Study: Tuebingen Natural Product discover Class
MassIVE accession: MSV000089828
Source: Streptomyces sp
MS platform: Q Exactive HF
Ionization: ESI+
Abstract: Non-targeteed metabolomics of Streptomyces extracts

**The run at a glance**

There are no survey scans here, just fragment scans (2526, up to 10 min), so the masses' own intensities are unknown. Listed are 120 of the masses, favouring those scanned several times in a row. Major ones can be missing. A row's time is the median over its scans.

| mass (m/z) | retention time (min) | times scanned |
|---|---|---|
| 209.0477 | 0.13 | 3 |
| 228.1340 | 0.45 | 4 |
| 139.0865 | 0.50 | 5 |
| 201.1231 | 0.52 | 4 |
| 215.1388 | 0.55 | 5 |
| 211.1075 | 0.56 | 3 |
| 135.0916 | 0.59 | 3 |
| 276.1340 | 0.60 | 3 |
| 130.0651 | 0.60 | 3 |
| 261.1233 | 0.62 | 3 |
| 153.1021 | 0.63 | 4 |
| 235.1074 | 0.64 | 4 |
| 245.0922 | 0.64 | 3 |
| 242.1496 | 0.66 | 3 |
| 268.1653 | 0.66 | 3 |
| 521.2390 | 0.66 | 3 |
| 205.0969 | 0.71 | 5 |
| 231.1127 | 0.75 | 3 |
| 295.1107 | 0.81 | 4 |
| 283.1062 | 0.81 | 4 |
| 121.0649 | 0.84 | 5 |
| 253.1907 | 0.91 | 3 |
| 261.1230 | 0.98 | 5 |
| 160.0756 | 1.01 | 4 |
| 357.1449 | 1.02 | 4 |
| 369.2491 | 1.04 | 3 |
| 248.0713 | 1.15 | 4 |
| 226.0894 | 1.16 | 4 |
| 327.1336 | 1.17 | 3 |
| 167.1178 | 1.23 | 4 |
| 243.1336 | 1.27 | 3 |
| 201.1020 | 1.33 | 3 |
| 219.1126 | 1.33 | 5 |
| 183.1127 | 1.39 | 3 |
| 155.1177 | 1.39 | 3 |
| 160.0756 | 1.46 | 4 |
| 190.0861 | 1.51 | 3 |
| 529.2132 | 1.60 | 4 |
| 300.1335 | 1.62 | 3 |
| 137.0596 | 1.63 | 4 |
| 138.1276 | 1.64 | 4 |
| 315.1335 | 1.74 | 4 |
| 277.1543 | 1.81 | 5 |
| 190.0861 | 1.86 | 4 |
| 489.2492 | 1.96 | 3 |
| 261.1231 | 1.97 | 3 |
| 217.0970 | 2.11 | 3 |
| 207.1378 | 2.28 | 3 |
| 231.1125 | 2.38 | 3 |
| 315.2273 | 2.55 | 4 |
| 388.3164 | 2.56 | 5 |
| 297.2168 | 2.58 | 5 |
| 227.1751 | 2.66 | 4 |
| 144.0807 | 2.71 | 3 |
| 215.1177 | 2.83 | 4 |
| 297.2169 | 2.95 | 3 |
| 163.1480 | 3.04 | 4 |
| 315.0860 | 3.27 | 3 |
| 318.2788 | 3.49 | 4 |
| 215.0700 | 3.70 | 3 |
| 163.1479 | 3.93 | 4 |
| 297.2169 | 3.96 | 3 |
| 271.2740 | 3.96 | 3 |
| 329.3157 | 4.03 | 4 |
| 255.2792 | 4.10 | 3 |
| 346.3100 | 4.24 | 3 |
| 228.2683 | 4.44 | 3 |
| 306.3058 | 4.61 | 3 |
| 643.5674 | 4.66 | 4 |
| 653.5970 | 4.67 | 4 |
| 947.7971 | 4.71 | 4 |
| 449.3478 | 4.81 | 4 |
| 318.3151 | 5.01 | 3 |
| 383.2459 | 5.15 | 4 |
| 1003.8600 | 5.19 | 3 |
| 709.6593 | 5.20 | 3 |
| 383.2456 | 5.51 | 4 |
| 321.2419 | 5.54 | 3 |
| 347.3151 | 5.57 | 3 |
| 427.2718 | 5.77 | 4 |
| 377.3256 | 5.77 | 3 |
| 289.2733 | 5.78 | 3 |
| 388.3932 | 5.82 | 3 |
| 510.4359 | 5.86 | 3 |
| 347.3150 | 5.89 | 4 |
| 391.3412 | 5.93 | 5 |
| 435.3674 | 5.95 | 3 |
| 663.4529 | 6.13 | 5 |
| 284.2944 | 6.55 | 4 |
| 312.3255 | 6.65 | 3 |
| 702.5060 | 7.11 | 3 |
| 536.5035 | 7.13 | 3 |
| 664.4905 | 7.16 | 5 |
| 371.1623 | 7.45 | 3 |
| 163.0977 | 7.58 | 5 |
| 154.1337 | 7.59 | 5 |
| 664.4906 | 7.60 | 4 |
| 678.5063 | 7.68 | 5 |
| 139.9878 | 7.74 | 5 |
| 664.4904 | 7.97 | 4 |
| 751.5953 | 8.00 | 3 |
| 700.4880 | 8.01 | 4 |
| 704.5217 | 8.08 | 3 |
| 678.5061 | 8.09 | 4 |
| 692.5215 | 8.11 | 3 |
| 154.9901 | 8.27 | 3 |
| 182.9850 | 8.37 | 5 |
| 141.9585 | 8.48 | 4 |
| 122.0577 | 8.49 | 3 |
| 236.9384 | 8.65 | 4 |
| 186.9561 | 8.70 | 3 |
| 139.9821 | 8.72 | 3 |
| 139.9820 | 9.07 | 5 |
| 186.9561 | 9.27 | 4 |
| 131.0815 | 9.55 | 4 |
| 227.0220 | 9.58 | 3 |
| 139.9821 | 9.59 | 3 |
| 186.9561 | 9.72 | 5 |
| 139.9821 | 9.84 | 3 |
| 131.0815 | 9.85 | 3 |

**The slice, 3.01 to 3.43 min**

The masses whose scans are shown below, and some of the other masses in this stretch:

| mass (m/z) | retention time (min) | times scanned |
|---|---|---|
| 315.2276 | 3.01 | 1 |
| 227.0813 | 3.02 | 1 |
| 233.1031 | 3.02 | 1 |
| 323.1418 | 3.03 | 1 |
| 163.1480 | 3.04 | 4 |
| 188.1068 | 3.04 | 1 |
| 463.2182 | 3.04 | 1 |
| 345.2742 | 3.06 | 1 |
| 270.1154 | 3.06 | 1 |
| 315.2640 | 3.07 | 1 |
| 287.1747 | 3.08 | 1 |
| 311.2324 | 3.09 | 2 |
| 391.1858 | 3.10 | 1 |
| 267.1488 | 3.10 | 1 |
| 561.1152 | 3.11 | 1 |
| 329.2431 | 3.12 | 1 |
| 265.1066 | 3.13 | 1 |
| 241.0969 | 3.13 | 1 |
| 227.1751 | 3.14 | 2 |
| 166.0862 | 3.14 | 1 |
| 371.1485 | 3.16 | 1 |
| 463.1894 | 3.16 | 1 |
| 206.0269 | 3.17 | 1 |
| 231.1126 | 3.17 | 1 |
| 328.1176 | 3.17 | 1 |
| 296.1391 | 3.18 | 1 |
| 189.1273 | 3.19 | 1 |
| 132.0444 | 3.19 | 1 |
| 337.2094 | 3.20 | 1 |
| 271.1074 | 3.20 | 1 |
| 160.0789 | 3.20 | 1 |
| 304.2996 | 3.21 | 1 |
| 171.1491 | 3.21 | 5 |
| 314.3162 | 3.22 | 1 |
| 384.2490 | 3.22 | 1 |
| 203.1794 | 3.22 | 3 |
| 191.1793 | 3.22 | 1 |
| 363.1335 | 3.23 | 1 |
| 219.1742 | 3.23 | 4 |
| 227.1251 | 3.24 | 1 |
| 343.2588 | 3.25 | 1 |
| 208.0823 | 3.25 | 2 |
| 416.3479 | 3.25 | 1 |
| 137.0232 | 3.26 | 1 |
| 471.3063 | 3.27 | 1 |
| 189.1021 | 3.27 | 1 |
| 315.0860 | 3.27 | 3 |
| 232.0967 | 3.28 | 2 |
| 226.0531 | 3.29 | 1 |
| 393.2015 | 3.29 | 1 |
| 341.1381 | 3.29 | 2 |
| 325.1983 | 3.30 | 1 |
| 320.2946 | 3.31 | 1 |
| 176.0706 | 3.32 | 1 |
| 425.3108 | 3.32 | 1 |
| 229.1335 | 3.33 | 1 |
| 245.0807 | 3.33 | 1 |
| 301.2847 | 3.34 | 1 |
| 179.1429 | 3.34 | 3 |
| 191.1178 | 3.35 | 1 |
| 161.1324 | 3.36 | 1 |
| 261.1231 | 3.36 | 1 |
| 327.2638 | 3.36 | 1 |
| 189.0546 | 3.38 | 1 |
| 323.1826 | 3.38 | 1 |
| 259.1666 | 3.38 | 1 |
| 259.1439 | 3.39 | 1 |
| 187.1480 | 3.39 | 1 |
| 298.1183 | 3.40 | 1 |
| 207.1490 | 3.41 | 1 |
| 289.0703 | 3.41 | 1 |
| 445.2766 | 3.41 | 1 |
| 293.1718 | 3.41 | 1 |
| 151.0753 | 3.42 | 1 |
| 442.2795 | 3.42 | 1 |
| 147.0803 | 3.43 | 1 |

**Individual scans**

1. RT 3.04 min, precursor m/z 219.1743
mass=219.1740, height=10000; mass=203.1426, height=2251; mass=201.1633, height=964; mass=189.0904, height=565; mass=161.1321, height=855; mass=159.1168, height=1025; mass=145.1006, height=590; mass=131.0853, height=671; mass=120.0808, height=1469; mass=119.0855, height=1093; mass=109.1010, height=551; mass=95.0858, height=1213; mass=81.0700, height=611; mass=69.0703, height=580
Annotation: Precursor loses H2O to 201.1633. By mass alone: 161.1321 C12H17+, 159.1168 C12H15+, 131.0853 C10H11+, 119.0855 C9H11+, 109.1010 C8H13+, 95.0858 C7H11+, 81.0700 C6H9+, 69.0703 C5H9+. No formula scored well. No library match.

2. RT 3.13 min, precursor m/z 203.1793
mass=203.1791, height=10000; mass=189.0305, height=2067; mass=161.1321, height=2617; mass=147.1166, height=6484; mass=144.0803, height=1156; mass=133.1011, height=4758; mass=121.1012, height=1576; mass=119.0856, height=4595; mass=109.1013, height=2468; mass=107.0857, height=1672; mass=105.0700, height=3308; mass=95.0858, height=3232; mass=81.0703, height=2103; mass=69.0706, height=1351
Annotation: Composition C15H23+; not identified further.
Peaks:
- 69.0706 = C5H9+
- 81.0703 = C6H9+
- 95.0858 = C7H11+
- 105.0700 = C8H9+
- 107.0857 = C8H11+
- 109.1013 = C8H13+
- 119.0856 = C9H11+
- 121.1012 = C9H13+
- 133.1011 = C10H13+
- 147.1166 = C11H15+
- 161.1321 = C12H17+
- 203.1791 = C15H23+ (precursor)

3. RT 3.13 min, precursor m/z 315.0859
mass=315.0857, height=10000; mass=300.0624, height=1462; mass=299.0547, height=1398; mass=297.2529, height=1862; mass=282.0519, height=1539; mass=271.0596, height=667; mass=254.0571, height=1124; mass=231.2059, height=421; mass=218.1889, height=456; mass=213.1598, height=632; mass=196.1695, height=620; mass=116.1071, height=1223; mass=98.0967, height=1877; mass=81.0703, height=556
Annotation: Ion C17H15O6+, likely [M+H]+ of C17H14O6; structure open.

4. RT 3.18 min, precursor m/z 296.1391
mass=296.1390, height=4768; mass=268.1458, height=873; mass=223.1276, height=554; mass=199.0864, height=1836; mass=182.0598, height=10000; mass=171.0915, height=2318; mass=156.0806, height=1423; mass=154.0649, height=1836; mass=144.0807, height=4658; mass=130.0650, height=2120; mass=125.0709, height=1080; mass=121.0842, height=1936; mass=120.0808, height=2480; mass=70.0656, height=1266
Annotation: Ion C17H18N3O2+, likely [M+H]+ of C17H17N3O2; structure open.
Peaks:
- 70.0656 = C4H8N+
- 120.0808 = C8H10N+
- 125.0709 = C6H9N2O+
- 130.0650 = C9H8N+
- 144.0807 = C10H10N+
- 154.0649 = C11H8N+
- 156.0806 = C11H10N+
- 171.0915 = C11H11N2+
- 182.0598 = C12H8NO+
- 199.0864 = C12H11N2O+
- 296.1390 = C17H18N3O2+ (precursor)
Possible structures for C17H17N3O2 [M+H]+ (probability):
- O=C1C2Cc3c([nH]c4ccccc34)CN2C(=O)C2CCCN12 0.48
- Cc1[nH]c2ccccc2c1C=C1NC(=O)C2CCCN2C1=O 0.05
- O=C1C2Cc3c([nH]c4ccccc34)CN2C(=O)CN1C1CC1 0.04
- none of these 0.43

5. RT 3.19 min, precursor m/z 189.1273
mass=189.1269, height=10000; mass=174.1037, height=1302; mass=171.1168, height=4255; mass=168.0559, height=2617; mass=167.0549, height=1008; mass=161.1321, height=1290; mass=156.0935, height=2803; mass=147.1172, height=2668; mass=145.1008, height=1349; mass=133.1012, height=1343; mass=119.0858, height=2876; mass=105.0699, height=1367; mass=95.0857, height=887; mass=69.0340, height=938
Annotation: Composition C13H17O+; not identified further.
Peaks:
- 69.0340 = C4H5O+
- 95.0857 = C7H11+
- 105.0699 = C8H9+
- 119.0858 = C9H11+
- 133.1012 = C10H13+
- 145.1008 = C11H13+
- 147.1172 = C11H15+
- 156.0935 = C12H12+•
- 161.1321 = C12H17+
- 171.1168 = C13H15+
- 174.1037 = C12H14O+•
- 189.1269 = C13H17O+ (precursor)

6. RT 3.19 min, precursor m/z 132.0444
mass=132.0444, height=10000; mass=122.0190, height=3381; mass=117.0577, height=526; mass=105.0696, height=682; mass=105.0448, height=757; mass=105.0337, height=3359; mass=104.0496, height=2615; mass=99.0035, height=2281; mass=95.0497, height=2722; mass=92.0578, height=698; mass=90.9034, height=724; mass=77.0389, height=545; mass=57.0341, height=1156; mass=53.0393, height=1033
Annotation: Ion C8H6NO+, likely [M+H]+ of C8H5NO; structure open.

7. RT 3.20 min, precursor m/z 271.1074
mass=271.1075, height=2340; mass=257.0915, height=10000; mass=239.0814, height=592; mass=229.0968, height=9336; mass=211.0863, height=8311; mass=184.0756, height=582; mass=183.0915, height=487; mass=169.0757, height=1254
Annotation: Ion C15H15N2O3+, likely [M+H]+ of C15H14N2O3; structure open.
Peaks:
- 169.0757 = C11H9N2+
- 183.0915 = C12H11N2+
- 184.0756 = C12H10NO+
- 211.0863 = C13H11N2O+
- 229.0968 = C13H13N2O2+
- 239.0814 = C14H11N2O2+
- 257.0915 = C14H13N2O3+
- 271.1075 = C15H15N2O3+ (precursor)
Possible structures for C15H14N2O3 [M+H]+ (probability):
- Sphecoline C, COC(=O)c1cc2c([nH]c3ccccc32)c(C(C)O)n1 0.14
- COC(=O)c1cc2c([nH]c3ccccc32)c(CCO)n1 (in silico) 0.04
- none of these 0.82

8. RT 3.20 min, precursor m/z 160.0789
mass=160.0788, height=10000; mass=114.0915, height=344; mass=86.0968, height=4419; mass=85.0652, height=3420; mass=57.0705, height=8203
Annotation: Ion formula probably C7H14NOS+.
Peaks:
- 57.0705 = C4H9+
- 85.0652 = C5H9O+
- 86.0968 = C5H12N+
- 114.0915 = C6H12NO+
- 160.0788 = C7H14NOS+ (precursor)

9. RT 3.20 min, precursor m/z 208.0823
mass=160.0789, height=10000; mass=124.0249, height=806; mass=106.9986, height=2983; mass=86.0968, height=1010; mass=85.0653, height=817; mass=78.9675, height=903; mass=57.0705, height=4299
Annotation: Ion C8H18NOS2+, likely [M+H]+ of C8H17NOS2; structure open.
Peaks:
- 57.0705 = C4H9+
- 78.9675 = CH3S2+
- 85.0653 = C5H9O+
- 86.0968 = C5H12N+
- 106.9986 = C3H7S2+
- 124.0249 = C3H10NS2+
- 160.0789 = C7H14NOS+

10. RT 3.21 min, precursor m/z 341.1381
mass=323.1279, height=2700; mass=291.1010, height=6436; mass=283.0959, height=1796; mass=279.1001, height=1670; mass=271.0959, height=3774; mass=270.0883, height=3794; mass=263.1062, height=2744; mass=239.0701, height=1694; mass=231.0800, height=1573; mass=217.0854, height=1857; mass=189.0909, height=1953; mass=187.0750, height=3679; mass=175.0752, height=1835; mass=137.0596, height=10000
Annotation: Composition C20H21O5+; not identified further.
Peaks:
- 137.0596 = C8H9O2+
- 175.0752 = C11H11O2+
- 187.0750 = C12H11O2+
- 189.0909 = C12H13O2+
- 217.0854 = C13H13O3+
- 231.0800 = C17H11O+
- 239.0701 = C15H11O3+
- 263.1062 = C18H15O2+
- 270.0883 = C16H14O4+•
- 271.0959 = C16H15O4+
- 283.0959 = C17H15O4+
- 291.1010 = C19H15O3+
- 323.1279 = C20H19O4+

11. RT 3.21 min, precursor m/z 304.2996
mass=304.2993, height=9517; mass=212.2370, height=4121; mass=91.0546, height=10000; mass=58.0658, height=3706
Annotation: [M]+ of C21H38N: Benzododecinium, CCCCCCCCCCCC[N+](C)(C)Cc1ccccc1, or an isomer much like it.
Peaks:
- 58.0658 = C3H8N+
- 91.0546 = C7H7+
- 212.2370 = C14H30N+
- 304.2993 = C21H38N+ (precursor)

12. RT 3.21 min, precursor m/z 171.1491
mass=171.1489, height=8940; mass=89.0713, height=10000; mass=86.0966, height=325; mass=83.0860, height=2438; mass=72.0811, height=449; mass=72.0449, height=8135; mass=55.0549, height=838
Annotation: Ion C9H19N2O+, likely [M+H]+ of C9H18N2O; structure open.
Peaks:
- 55.0549 = C4H7+
- 72.0449 = C3H6NO+
- 72.0811 = C4H10N+
- 83.0860 = C6H11+
- 89.0713 = C3H9N2O+
- 171.1489 = C9H19N2O+ (precursor)
Possible structures for C9H18N2O [M+H]+ (probability):
- 3-Cyclohexyl-1,1-dimethylurea, CN(C)C(=O)NC1CCCCC1 0.28
- none of these 0.72

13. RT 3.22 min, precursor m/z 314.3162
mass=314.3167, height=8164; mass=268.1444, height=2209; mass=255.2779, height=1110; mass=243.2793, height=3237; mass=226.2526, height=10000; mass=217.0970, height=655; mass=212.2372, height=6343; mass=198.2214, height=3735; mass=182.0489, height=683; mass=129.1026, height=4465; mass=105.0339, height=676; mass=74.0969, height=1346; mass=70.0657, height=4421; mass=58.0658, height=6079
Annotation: By mass alone: 129.1026 C6H13N2O+, 74.0969 C4H12N+. No formula scored well. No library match.

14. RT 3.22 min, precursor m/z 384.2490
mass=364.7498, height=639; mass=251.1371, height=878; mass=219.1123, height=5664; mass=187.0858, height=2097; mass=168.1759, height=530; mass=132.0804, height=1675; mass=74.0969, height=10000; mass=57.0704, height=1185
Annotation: By mass alone: 132.0804 C9H10N+, 74.0969 C4H12N+, 57.0704 C4H9+. Tentative formulas, best first: C19H34N3O5+ 0.21. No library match.

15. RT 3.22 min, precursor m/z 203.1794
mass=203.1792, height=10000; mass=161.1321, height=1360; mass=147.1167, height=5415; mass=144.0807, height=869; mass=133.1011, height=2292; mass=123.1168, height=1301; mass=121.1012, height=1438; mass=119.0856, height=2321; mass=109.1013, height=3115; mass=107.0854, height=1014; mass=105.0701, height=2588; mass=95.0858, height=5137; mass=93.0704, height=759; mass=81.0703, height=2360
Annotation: Composition C15H23+; not identified further.
Peaks:
- 81.0703 = C6H9+
- 93.0704 = C7H9+
- 95.0858 = C7H11+
- 105.0701 = C8H9+
- 107.0854 = C8H11+
- 109.1013 = C8H13+
- 119.0856 = C9H11+
- 121.1012 = C9H13+
- 123.1168 = C9H15+
- 133.1011 = C10H13+
- 147.1167 = C11H15+
- 161.1321 = C12H17+
- 203.1792 = C15H23+ (precursor)

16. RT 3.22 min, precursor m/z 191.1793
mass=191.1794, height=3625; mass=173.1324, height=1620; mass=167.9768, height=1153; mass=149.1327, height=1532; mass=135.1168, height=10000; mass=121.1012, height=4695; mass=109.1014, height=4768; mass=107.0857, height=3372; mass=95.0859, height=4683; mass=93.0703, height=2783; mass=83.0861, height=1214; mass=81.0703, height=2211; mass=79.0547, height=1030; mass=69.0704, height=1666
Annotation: Composition C14H23+; not identified further.
Peaks:
- 69.0704 = C5H9+
- 79.0547 = C6H7+
- 81.0703 = C6H9+
- 83.0861 = C6H11+
- 93.0703 = C7H9+
- 95.0859 = C7H11+
- 107.0857 = C8H11+
- 109.1014 = C8H13+
- 121.1012 = C9H13+
- 135.1168 = C10H15+
- 149.1327 = C11H17+
- 191.1794 = C14H23+ (precursor)

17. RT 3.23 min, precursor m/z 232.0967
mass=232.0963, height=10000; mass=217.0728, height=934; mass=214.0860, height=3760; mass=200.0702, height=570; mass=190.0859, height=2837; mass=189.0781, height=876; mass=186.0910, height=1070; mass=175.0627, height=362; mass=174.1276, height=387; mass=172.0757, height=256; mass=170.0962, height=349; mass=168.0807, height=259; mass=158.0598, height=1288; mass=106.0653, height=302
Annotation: Ion C13H14NO3+, likely [M+H]+ of C13H13NO3; structure open.
Peaks:
- 106.0653 = C7H8N+
- 158.0598 = C10H8NO+
- 168.0807 = C12H10N+
- 170.0962 = C12H12N+
- 172.0757 = C11H10NO+
- 186.0910 = C12H12NO+
- 189.0781 = C11H11NO2+•
- 190.0859 = C11H12NO2+
- 200.0702 = C12H10NO2+
- 214.0860 = C13H12NO2+
- 217.0728 = C12H11NO3+•
- 232.0963 = C13H14NO3+ (precursor)

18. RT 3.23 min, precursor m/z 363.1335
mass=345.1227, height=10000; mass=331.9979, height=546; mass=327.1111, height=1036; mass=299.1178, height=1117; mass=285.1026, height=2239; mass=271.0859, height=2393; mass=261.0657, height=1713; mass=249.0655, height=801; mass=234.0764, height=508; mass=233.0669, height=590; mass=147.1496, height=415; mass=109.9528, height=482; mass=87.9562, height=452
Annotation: Ion C21H19N2O4+, likely [M+H]+ of C21H18N2O4; structure open.
Peaks:
- 234.0764 = C12H12NO4+
- 249.0655 = C15H9N2O2+
- 261.0657 = C16H9N2O2+
- 271.0859 = C18H11N2O+
- 285.1026 = C19H13N2O+
- 299.1178 = C20H15N2O+
- 345.1227 = C21H17N2O3+
Possible structures for C21H18N2O4 [M+H]+ (probability):
- 2-anilino-5-(4-methylanilino)terephthalic acid, Cc1ccc(Nc2cc(C(=O)O)c(Nc3ccccc3)cc2C(=O)O)cc1 0.13
- none of these 0.87

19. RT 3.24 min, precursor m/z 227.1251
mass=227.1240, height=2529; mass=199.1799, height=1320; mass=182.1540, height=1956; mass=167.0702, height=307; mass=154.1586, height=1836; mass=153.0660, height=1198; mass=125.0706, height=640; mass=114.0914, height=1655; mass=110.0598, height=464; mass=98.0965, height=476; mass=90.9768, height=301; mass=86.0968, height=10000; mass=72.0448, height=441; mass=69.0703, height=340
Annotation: By mass alone: 153.0660 C7H9N2O2+. Tentative formulas, best first: C8H15N6O2+ 0.15. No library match.

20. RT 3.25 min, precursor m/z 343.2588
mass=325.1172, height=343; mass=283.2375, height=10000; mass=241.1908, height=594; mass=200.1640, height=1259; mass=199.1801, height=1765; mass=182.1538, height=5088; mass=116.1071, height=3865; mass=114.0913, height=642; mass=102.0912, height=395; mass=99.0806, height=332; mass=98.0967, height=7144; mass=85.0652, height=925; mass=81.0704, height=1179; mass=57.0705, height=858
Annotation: Ion C18H35N2O4+, likely [M+H]+ of C18H34N2O4; structure open.
Peaks:
- 57.0705 = C4H9+
- 81.0704 = C6H9+
- 85.0652 = C5H9O+
- 98.0967 = C6H12N+
- 114.0913 = C6H12NO+
- 116.1071 = C6H14NO+
- 182.1538 = C11H20NO+
- 199.1801 = C11H23N2O+
- 200.1640 = C11H22NO2+
- 241.1908 = C13H25N2O2+
- 283.2375 = C16H31N2O2+

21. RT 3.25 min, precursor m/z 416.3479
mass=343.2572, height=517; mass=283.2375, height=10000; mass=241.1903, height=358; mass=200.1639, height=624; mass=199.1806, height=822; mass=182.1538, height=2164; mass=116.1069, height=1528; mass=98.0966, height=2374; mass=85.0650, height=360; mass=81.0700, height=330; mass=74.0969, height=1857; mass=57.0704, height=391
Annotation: Tentative formulas, best first: C22H46N3O4+ 0.60. Under C22H46N3O4+: assigned ions: 283.2375 C16H31N2O2+, 200.1639 C11H22NO2+, 199.1806 C11H23N2O+, 182.1538 C11H20NO+, 116.1069 C6H14NO+, 98.0966 C6H12N+, 74.0969 C4H12N+. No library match.

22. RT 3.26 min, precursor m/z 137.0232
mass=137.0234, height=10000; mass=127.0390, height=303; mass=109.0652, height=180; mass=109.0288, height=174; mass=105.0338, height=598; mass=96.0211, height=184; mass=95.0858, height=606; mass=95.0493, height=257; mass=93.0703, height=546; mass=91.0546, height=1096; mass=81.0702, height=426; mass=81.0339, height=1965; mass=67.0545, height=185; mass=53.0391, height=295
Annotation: Composition C7H5O3+; not identified further.

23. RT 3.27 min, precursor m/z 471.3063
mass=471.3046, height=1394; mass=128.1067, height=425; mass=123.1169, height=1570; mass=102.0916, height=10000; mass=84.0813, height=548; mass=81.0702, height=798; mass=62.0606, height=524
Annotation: Ion formula probably C24H43N2O7+.
Peaks:
- 62.0606 = C2H8NO+
- 81.0702 = C6H9+
- 84.0813 = C5H10N+
- 102.0916 = C5H12NO+
- 123.1169 = C9H15+
- 128.1067 = C7H14NO+
- 471.3046 = C24H43N2O7+ (precursor)

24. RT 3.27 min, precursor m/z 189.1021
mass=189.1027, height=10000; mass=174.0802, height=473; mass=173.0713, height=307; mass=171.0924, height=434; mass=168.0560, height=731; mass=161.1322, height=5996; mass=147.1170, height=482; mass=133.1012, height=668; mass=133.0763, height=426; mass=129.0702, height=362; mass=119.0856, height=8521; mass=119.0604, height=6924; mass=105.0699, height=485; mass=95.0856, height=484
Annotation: Composition C11H13N2O+; not identified further.
Peaks:
- 95.0856 = C7H11+
- 105.0699 = C8H9+
- 119.0604 = C7H7N2+
- 119.0856 = C9H11+
- 129.0702 = C10H9+
- 133.0763 = C8H9N2+
- 133.1012 = C10H13+
- 171.0924 = C11H11N2+
- 189.1027 = C11H13N2O+ (precursor)

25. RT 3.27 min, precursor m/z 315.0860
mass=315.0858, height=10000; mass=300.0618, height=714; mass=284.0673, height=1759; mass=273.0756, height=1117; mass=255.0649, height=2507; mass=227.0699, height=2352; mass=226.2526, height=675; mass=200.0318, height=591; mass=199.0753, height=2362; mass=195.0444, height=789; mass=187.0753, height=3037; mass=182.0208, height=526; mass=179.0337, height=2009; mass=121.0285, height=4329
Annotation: Composition C17H15O6+; not identified further.
Peaks:
- 121.0285 = C7H5O2+
- 179.0337 = C9H7O4+
- 182.0208 = C8H6O5+•
- 187.0753 = C12H11O2+
- 195.0444 = C13H7O2+
- 199.0753 = C13H11O2+
- 200.0318 = C8H8O6+•
- 227.0699 = C14H11O3+
- 255.0649 = C15H11O4+
- 273.0756 = C15H13O5+
- 284.0673 = C16H12O5+•
- 315.0858 = C17H15O6+ (precursor)

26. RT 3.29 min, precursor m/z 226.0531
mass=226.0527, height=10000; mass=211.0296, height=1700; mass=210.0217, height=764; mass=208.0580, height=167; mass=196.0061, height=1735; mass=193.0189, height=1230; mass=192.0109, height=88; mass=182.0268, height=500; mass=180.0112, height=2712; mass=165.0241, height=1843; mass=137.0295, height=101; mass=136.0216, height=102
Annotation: Ion C10H12NO3S+, likely [M+H]+ of C10H11NO3S; structure open.
Peaks:
- 165.0241 = C8H7NOS+•
- 180.0112 = C8H6NO2S+
- 182.0268 = C8H8NO2S+
- 193.0189 = C9H7NO2S+•
- 196.0061 = C8H6NO3S+
- 210.0217 = C9H8NO3S+
- 211.0296 = C9H9NO3S+•
- 226.0527 = C10H12NO3S+ (precursor)
Possible structures for C10H11NO3S [M+H]+ (probability):
- 5,6,7-trimethoxy-1,3-benzothiazole, COc1cc2ncsc2c(OC)c1OC 0.12
- none of these 0.88

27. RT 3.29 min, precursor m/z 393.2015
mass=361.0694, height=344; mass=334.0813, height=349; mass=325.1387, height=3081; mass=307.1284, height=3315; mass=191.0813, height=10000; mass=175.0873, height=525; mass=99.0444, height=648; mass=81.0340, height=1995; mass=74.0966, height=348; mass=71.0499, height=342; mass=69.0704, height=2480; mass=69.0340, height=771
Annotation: Ion C20H29N2O6+, likely [M+H]+ of C20H28N2O6; structure open. Likely class: Diazanaphthalenes.
Peaks:
- 69.0340 = C4H5O+
- 69.0704 = C5H9+
- 81.0340 = C5H5O+
- 99.0444 = C5H7O2+
- 175.0873 = C10H11N2O+
- 191.0813 = C10H11N2O2+
- 307.1284 = C15H19N2O5+
- 325.1387 = C15H21N2O6+
Possible structures for C20H28N2O6 [M+H]+ (probability):
- CC(C)=CCn1c(=O)c(=O)n(CC(O)C(O)C(O)CO)c2cc(C)c(C)cc21 0.45
- Hunanamycin A, Cc1cc2c3c(c1C)C(C)(C)CCn3c(=O)c(=O)n2CC(O)C(O)C(O)CO 0.26
- none of these 0.29

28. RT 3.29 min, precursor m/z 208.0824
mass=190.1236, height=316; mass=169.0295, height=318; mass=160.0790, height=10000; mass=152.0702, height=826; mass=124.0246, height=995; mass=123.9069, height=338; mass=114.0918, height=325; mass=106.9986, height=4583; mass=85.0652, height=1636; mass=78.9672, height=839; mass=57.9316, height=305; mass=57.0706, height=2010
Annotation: Ion C8H18NOS2+, likely [M+H]+ of C8H17NOS2; structure open.
Peaks:
- 57.0706 = C4H9+
- 78.9672 = CH3S2+
- 85.0652 = C5H9O+
- 106.9986 = C3H7S2+
- 124.0246 = C3H10NS2+
- 160.0790 = C7H14NOS+

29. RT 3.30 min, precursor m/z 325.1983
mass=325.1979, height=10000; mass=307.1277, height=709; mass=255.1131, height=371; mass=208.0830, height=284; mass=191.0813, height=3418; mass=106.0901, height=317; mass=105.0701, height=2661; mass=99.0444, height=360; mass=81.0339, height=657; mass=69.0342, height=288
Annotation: By mass alone: 105.0701 C8H9+, 99.0444 C5H7O2+, 81.0339 C5H5O+. No formula scored well. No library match.

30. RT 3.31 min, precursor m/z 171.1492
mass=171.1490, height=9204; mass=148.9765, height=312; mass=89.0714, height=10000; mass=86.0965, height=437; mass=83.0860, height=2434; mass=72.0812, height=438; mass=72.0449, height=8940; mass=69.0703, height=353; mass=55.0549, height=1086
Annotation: Ion C9H19N2O+, likely [M+H]+ of C9H18N2O; structure open.
Peaks:
- 55.0549 = C4H7+
- 72.0449 = C3H6NO+
- 72.0812 = C4H10N+
- 83.0860 = C6H11+
- 86.0965 = C5H12N+
- 89.0714 = C3H9N2O+
- 171.1490 = C9H19N2O+ (precursor)
Possible structures for C9H18N2O [M+H]+ (probability):
- 3-Cyclohexyl-1,1-dimethylurea, CN(C)C(=O)NC1CCCCC1 0.38
- none of these 0.62

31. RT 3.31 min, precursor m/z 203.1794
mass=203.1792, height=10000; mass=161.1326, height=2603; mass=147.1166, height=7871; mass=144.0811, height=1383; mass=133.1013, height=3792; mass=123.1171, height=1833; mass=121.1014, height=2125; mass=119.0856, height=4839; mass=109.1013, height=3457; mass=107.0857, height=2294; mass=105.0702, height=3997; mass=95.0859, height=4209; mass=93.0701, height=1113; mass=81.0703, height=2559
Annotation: Composition C15H23+; not identified further.
Peaks:
- 81.0703 = C6H9+
- 93.0701 = C7H9+
- 95.0859 = C7H11+
- 105.0702 = C8H9+
- 107.0857 = C8H11+
- 109.1013 = C8H13+
- 119.0856 = C9H11+
- 121.1014 = C9H13+
- 123.1171 = C9H15+
- 133.1013 = C10H13+
- 147.1166 = C11H15+
- 161.1326 = C12H17+
- 203.1792 = C15H23+ (precursor)

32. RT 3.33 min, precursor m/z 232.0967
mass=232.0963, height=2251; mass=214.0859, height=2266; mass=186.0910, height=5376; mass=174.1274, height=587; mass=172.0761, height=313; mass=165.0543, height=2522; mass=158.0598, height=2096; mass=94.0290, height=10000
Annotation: Ion C13H14NO3+, likely [M+H]+ of C13H13NO3; structure open.
Peaks:
- 94.0290 = C5H4NO+
- 158.0598 = C10H8NO+
- 165.0543 = C9H9O3+
- 186.0910 = C12H12NO+
- 214.0859 = C13H12NO2+
- 232.0963 = C13H14NO3+ (precursor)

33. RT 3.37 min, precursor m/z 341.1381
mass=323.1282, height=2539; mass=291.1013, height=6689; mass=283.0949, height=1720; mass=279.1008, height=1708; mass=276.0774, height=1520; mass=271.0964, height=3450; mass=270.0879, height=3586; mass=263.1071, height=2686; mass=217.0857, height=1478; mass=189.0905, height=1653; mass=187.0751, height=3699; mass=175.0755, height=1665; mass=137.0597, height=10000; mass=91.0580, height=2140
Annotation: Composition C20H21O5+; not identified further.
Peaks:
- 137.0597 = C8H9O2+
- 175.0755 = C11H11O2+
- 187.0751 = C12H11O2+
- 189.0905 = C12H13O2+
- 217.0857 = C13H13O3+
- 263.1071 = C18H15O2+
- 270.0879 = C16H14O4+•
- 271.0964 = C16H15O4+
- 276.0774 = C18H12O3+•
- 279.1008 = C18H15O3+
- 291.1013 = C19H15O3+
- 323.1282 = C20H19O4+

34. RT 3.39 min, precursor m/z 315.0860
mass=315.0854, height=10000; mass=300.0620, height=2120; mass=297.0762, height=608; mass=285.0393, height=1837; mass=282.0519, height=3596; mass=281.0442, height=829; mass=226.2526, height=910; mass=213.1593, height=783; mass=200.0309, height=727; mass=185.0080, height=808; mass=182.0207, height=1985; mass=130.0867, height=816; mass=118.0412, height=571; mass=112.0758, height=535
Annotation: Ion C17H15O6+, likely [M+H]+ of C17H14O6; structure open.
Peaks:
- 118.0412 = C8H6O+•
- 182.0207 = C8H6O5+•
- 185.0080 = C7H5O6+
- 200.0309 = C8H8O6+•
- 281.0442 = C16H9O5+
- 282.0519 = C16H10O5+•
- 285.0393 = C15H9O6+
- 297.0762 = C17H13O5+
- 300.0620 = C16H12O6+•
- 315.0854 = C17H15O6+ (precursor)

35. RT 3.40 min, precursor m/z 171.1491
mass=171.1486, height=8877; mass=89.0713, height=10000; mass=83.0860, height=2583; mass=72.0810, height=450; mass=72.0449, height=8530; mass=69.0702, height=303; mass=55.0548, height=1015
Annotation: Ion C9H19N2O+, likely [M+H]+ of C9H18N2O; structure open.
Peaks:
- 55.0548 = C4H7+
- 72.0449 = C3H6NO+
- 72.0810 = C4H10N+
- 83.0860 = C6H11+
- 89.0713 = C3H9N2O+
- 171.1486 = C9H19N2O+ (precursor)
Possible structures for C9H18N2O [M+H]+ (probability):
- 3-Cyclohexyl-1,1-dimethylurea, CN(C)C(=O)NC1CCCCC1 0.38
- none of these 0.62

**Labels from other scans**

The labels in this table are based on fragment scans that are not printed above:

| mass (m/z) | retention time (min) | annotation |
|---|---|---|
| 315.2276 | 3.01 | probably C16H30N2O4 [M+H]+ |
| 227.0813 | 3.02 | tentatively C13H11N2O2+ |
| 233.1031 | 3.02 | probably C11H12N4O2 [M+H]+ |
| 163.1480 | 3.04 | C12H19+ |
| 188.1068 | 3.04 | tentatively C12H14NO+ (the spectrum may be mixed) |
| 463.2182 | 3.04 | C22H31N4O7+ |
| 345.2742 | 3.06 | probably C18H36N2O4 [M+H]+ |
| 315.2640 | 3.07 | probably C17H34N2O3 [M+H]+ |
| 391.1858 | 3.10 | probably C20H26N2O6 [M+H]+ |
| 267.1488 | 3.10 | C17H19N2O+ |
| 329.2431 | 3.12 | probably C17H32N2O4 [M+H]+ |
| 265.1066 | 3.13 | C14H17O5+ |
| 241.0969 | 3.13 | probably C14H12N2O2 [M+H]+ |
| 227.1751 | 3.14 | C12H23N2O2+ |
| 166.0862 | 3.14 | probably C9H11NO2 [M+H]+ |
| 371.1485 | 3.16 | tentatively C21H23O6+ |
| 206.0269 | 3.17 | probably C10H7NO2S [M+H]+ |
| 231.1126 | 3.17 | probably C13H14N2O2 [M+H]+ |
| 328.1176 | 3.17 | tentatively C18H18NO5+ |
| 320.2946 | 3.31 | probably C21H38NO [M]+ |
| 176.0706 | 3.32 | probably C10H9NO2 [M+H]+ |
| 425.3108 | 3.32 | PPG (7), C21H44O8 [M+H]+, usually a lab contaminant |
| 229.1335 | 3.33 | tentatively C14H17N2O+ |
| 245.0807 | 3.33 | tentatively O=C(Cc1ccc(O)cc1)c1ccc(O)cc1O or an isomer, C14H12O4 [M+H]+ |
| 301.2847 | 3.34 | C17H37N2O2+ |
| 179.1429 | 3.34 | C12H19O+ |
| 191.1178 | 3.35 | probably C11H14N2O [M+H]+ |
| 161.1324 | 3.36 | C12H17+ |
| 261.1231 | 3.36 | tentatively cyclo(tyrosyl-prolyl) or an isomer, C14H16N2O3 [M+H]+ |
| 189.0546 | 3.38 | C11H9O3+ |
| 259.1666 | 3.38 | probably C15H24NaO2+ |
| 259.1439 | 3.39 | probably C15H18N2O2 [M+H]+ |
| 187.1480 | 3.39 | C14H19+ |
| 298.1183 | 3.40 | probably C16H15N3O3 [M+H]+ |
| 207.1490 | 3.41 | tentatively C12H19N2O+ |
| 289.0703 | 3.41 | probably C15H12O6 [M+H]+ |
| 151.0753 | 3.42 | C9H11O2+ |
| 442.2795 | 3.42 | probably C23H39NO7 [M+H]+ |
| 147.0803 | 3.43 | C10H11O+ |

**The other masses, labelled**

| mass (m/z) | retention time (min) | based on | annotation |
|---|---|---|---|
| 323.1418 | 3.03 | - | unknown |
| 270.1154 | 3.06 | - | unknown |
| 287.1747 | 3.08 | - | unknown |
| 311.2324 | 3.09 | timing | probably [M+H-H2O]+ of the molecule that gives 329.2431 (C17H32N2O4) |
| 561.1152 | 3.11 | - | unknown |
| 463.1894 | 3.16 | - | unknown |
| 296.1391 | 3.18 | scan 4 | probably C17H17N3O2 [M+H]+ |
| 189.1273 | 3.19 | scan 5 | C13H17O+ |
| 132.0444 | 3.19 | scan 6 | probably C8H5NO [M+H]+ |
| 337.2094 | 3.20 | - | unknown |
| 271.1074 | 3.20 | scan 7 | probably C15H14N2O3 [M+H]+ |
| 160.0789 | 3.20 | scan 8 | tentatively C7H14NOS+ |
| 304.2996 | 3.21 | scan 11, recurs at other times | Benzododecinium or an isomer, C21H38N [M]+, usually a lab contaminant (perhaps background, or a peak's tail) |
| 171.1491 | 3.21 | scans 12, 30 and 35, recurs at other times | probably C9H18N2O [M+H]+ (perhaps background, or a peak's tail) |
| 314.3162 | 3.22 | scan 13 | unknown |
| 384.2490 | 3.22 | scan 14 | unknown |
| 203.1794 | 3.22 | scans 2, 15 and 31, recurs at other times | C15H23+ (perhaps background, or a peak's tail) |
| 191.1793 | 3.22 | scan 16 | C14H23+ |
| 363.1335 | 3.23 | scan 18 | probably C21H18N2O4 [M+H]+ |
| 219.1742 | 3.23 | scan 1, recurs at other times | unknown (perhaps background, or a peak's tail) |
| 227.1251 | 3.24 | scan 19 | unknown |
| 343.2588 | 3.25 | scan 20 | probably C18H34N2O4 [M+H]+ |
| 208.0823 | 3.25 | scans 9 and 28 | probably C8H17NOS2 [M+H]+ |
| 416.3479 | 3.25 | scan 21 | unknown |
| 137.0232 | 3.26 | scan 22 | probably C7H5O3+ |
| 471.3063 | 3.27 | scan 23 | tentatively C24H43N2O7+ |
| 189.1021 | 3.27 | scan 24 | C11H13N2O+ |
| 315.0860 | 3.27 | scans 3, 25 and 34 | probably C17H14O6 [M+H]+ |
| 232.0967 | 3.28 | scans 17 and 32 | probably C13H13NO3 [M+H]+ |
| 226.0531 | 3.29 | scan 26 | probably C10H11NO3S [M+H]+ |
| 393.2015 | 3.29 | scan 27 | probably C20H28N2O6 [M+H]+ |
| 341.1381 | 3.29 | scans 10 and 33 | C20H21O5+ |
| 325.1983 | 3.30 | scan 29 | unknown |
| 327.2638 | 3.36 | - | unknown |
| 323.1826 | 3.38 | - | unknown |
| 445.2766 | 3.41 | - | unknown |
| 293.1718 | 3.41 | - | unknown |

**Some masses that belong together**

- At 3.12 min, 2 masses probably come from one molecule, C17H32N2O4: 329.2431 [M+H]+ and 311.2324 [M+H-H2O]+.